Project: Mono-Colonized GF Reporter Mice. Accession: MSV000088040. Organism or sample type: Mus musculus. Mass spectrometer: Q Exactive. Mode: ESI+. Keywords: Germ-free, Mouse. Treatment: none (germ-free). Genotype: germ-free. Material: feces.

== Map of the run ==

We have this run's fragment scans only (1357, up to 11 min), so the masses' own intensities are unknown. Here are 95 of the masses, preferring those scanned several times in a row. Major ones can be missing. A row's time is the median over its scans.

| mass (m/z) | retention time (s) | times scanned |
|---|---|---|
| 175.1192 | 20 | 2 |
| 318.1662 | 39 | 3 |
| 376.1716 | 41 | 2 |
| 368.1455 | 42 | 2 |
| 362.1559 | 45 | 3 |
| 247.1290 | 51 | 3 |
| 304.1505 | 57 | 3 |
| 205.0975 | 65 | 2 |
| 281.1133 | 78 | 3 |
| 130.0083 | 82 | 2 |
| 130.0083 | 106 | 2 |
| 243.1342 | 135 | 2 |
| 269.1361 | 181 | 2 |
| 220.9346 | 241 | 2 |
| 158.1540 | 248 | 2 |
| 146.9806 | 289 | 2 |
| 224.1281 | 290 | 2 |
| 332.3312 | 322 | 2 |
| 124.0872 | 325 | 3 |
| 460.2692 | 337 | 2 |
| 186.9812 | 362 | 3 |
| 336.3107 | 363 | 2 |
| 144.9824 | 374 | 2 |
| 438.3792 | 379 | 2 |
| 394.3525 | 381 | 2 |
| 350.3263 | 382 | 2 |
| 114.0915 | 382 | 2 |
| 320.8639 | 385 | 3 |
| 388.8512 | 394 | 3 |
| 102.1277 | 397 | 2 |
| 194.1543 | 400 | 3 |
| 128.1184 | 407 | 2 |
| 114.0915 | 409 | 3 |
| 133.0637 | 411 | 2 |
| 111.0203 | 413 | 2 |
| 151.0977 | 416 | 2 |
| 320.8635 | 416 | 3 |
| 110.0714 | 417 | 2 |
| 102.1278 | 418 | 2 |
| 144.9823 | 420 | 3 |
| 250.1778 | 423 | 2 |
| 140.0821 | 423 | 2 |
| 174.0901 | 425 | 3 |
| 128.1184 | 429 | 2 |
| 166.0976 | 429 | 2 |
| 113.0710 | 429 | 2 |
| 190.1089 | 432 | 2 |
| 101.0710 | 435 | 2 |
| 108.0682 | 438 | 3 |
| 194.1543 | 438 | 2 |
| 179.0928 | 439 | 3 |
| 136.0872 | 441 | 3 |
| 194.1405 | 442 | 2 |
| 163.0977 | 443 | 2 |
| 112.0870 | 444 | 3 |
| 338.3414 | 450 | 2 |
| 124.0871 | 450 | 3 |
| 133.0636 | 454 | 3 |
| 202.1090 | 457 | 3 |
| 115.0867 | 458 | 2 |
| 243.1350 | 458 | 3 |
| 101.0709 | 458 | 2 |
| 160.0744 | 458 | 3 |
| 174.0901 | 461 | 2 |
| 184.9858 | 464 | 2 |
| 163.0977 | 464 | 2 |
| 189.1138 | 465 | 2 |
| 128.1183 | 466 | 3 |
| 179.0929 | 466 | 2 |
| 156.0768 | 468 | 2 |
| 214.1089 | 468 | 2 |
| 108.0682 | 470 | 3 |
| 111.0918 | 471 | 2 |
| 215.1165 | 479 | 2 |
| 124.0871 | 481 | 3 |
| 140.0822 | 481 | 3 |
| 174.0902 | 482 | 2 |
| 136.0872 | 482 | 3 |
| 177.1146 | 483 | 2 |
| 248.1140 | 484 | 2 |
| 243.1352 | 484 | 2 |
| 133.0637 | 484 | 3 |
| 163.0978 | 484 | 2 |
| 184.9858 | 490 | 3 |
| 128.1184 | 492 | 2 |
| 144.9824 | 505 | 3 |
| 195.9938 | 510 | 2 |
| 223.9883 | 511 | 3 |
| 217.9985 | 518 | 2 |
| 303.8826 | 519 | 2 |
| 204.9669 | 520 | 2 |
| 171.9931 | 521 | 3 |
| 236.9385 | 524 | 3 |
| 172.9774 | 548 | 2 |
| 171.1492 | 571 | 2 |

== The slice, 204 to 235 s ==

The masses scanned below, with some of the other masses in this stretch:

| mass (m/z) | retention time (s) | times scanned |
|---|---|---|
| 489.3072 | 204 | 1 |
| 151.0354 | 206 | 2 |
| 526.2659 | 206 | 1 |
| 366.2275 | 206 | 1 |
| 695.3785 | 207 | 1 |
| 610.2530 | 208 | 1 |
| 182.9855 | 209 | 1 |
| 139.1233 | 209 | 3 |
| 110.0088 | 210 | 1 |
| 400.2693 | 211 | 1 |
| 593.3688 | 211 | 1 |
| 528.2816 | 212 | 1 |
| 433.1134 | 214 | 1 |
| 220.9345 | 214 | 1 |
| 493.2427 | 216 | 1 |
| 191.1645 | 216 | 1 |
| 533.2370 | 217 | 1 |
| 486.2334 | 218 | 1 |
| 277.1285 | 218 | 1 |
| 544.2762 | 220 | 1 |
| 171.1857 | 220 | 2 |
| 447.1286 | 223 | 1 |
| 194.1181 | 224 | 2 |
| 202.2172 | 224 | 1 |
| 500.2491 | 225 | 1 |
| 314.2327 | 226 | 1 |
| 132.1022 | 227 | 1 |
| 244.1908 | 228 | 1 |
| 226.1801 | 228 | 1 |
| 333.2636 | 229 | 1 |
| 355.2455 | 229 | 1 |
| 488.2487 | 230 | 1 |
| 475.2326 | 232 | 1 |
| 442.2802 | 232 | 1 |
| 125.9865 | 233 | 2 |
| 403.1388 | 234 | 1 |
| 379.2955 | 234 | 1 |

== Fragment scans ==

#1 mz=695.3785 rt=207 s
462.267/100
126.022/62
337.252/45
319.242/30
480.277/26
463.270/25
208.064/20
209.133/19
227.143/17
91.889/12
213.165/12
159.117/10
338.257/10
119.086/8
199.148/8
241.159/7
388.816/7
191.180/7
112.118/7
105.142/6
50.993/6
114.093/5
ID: [M+NH4]+ of C32H55NO12S; a weak lead is CC(CCC(=O)NCCS(=O)(=O)O)C1CCC2C3C(O)CC4CC(OC5OC(CO)C(O)C(O)C5O)CCC4(C)C3CC(O)C12C or something close to it.
Structure candidates for C32H55NO12S [M+NH4]+, most likely first: CC(CCC(=O)NCCS(=O)(=O)O)C1CCC2C3C(O)CC4CC(OC5OC(CO)C(O)C(O)C5O)CCC4(C)C3CC(O)C12C: 0.16; not listed: 0.84

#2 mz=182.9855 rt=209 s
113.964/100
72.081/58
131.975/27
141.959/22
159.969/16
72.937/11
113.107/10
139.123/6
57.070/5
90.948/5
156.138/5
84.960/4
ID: Reads as iron adduct ion (FeC5H7N2O2+).

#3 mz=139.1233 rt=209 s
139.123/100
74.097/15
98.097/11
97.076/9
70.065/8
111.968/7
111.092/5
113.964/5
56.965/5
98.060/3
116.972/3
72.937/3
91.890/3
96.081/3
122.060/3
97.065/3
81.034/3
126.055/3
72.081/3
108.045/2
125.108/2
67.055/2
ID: Mass differences fit C2H4 to 111.092, C3H6 to 97.076. Best ion formula, uncertain: C8H15N2+. This scan alone may not settle the call.

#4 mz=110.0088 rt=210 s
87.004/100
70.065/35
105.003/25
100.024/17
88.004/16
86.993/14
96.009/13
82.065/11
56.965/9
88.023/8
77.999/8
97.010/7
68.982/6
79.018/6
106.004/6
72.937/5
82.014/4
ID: Reads as magnesium adduct ion (MgC3H4NO2+).

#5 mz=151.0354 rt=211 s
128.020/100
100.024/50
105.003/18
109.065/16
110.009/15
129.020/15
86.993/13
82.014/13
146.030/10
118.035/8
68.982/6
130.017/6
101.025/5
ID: Reads as magnesium adduct ion (MgC5H7N2O2+).

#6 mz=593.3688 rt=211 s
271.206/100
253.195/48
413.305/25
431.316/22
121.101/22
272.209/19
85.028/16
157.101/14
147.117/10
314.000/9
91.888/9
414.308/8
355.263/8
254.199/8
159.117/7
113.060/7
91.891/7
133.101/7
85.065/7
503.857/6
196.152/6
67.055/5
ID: Mass differences fit C6H10O5 to 431.316, C6H12O6 to 413.305. Peaks explained: 431.316 C27H43O4+, 413.305 C27H41O3+, 271.206 C19H27O+, 253.195 C19H25+. Likely formula C33H52O9 ([M+H]+, ion C33H53O9+).

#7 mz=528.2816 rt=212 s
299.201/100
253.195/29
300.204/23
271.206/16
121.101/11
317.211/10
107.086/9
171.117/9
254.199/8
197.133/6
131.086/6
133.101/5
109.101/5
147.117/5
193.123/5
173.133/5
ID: Fragments: 299.201 C20H27O2+, 271.206 C19H27O+, 253.195 C19H25+, 121.101 C9H13+. Likely formula C26H38O10 ([M+NH4]+, ion C26H42NO10+).

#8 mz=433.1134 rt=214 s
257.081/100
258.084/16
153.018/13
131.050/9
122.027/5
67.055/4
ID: Mass differences fit C6H8O6 to 257.081. The ion is C21H21O10+. This scan alone may not settle the call.

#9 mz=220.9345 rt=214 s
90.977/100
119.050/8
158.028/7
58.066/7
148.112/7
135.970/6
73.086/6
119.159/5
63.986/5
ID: Likely inorganic or metal-containing ion. This scan alone may not settle the call.

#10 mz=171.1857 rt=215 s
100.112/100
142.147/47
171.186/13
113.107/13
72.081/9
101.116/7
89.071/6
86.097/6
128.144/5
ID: Assigned product ions: 128.144 C8H18N+, 113.107 C6H13N2+, 100.112 C6H14N+, 86.097 C5H12N+, 72.081 C4H10N+. Likely formula C10H22N2 ([M+H]+, ion C10H23N2+).
Structure candidates for C10H22N2 [M+H]+, most likely first: N,N,N',N'-tetraethylethene-1,2-diamine, CCN(C=CN(CC)CC)CC: 0.17; not listed: 0.83

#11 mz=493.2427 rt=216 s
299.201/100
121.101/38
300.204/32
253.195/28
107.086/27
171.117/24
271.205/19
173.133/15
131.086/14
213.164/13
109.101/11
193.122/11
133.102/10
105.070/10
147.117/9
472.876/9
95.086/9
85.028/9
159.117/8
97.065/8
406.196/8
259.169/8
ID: Comes out with scan 7, and together they fit one molecule, C26H38O10, as [M+NH4]+ there and [M+H-H2O]+ here. The ion is then C26H37O9+.

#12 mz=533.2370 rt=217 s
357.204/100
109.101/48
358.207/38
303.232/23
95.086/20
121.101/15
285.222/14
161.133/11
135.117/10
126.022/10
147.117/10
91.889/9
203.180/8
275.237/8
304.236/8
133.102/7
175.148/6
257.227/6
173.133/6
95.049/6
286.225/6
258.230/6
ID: Appears at about the same time as scan 7, and together they fit one molecule, C26H38O10, as [M+NH4]+ there and [M+Na]+ here. So this ion is probably C26H38NaO10+.

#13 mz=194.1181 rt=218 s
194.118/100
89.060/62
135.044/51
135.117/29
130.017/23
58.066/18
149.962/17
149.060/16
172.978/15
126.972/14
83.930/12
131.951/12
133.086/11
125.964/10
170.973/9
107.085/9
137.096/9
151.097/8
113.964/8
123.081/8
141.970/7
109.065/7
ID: Mass differences fit C2H7N to 149.060, C3H9N to 135.044. Best ion formula, uncertain: C11H16NO2+. The call may need more than this one scan.
Structure candidates, most likely first: (3-carboxyphenyl)methyl-trimethylazanium, C[N+](C)(C)Cc1cccc(C(=O)O)c1 as [M]+: 0.16; (4-carboxyphenyl)methyl-trimethylazanium, C[N+](C)(C)Cc1ccc(C(=O)O)cc1 as [M]+: 0.12; 1,3-Benzodioxolylbutanamine, CCC(N)Cc1ccc2c(c1)OCO2 as [M+H]+: 0.08; not listed: 0.64

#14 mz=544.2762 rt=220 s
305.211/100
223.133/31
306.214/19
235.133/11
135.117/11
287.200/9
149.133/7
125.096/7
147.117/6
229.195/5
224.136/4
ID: Assigned product ions: 305.211 C19H29O3+, 235.133 C14H19O3+, 223.133 C13H19O3+, 135.117 C10H15+. Best ion formula, uncertain: C26H42NO11+.

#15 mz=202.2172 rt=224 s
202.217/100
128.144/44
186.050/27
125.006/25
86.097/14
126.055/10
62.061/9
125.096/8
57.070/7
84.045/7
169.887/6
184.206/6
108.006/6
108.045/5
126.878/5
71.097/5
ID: Mass differences fit H2O to 184.206. Assigned ions: 128.144 C8H18N+, 86.097 C5H12N+. Likely formula C12H27NO ([M+H]+, ion C12H28NO+).

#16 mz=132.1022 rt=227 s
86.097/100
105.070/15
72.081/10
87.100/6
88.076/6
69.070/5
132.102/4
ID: Mass differences fit CH2O2 to 86.097, C2H4O2 to 72.081. [M+H]+ of C6H13NO2; a weak lead is Leucine, CC(C)CC(N)C(=O)O or something close to it.

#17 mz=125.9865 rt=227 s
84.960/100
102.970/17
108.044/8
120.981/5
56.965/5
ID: Reads as calcium adduct ion (CaC3H4NO2+).

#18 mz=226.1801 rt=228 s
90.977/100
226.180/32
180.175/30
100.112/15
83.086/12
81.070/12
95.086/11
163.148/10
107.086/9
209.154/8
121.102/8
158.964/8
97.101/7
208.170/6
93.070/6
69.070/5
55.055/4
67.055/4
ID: Mass differences fit CH2O2 to 180.175. Fragments: 180.175 C12H22N+, 100.112 C6H14N+, 83.086 C6H11+. Best ion formula, uncertain: C13H24NO2+.

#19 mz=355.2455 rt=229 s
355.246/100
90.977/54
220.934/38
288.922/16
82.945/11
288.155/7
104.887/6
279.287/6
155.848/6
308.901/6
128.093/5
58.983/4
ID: The ion is C18H36NaO5+. Another ion of the same compound would help confirm this. Much of the strong signal is not assigned to this ion.

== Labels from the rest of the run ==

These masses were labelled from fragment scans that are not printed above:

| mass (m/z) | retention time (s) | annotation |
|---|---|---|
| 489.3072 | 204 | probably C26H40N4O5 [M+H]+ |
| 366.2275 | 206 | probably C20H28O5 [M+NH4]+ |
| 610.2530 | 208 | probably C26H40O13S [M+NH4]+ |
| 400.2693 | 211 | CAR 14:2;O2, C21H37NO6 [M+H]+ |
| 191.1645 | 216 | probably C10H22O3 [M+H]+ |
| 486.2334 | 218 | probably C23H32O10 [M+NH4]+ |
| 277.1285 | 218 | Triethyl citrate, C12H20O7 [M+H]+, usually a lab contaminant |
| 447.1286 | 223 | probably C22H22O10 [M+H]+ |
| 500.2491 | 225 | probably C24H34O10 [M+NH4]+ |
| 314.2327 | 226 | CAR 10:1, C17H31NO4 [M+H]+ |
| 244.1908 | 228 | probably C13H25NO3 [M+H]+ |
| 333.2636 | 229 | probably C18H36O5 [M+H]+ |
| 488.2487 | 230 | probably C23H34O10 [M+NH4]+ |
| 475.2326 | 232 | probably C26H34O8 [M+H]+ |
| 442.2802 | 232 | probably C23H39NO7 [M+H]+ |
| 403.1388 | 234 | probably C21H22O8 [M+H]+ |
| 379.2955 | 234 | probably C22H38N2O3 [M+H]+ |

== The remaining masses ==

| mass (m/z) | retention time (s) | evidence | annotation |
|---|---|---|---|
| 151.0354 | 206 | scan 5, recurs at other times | probably a magnesium adduct ion (perhaps background, or a peak's tail) |
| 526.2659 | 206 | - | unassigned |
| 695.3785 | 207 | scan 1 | tentatively CC(CCC(=O)NCCS(=O)(=O)O)C1CCC2C3C(O)CC4CC(OC5OC(CO)C(O)C(O)C5O)CCC4(C)C3CC(O)C12C or an isomer, C32H55NO12S [M+NH4]+ |
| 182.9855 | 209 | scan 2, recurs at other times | probably an iron adduct ion (perhaps background, or a peak's tail) |
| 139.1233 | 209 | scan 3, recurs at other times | tentatively C8H15N2+ (perhaps background, or a peak's tail) |
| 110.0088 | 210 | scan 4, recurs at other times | probably a magnesium adduct ion (perhaps background, or a peak's tail) |
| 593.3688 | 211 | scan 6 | probably C33H52O9 [M+H]+ |
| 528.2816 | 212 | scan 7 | probably C26H38O10 [M+NH4]+ |
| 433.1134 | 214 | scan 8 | probably C21H21O10+ |
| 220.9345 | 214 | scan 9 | probably an inorganic or metal-containing ion |
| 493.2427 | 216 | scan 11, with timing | probably [M+H-H2O]+ of the molecule that gives 528.2816 (C26H38O10) |
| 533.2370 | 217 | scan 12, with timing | probably [M+Na]+ of the molecule that gives 528.2816 (C26H38O10) |
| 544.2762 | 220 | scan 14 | tentatively C26H42NO11+ |
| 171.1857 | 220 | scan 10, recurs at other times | probably C10H22N2 [M+H]+ (perhaps background, or a peak's tail) |
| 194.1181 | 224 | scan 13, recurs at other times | tentatively C11H16NO2+ (perhaps background, or a peak's tail) |
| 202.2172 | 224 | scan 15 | probably C12H27NO [M+H]+ |
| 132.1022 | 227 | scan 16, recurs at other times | tentatively Leucine or an isomer, C6H13NO2 [M+H]+ (perhaps background, or a peak's tail) |
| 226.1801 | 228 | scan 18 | tentatively C13H24NO2+ |
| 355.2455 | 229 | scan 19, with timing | probably [M+Na]+ of the molecule that gives 333.2636 (C18H36O5) |
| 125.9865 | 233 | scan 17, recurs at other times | probably a calcium adduct ion (perhaps background, or a peak's tail) |

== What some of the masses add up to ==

- At 212 s, 3 masses probably come from one molecule, C26H38O10: 528.2816 [M+NH4]+, 533.2370 [M+Na]+ and 493.2427 [M+H-H2O]+.
- At 229 s, 2 masses probably come from one molecule, C18H36O5: 333.2636 [M+H]+ and 355.2455 [M+Na]+.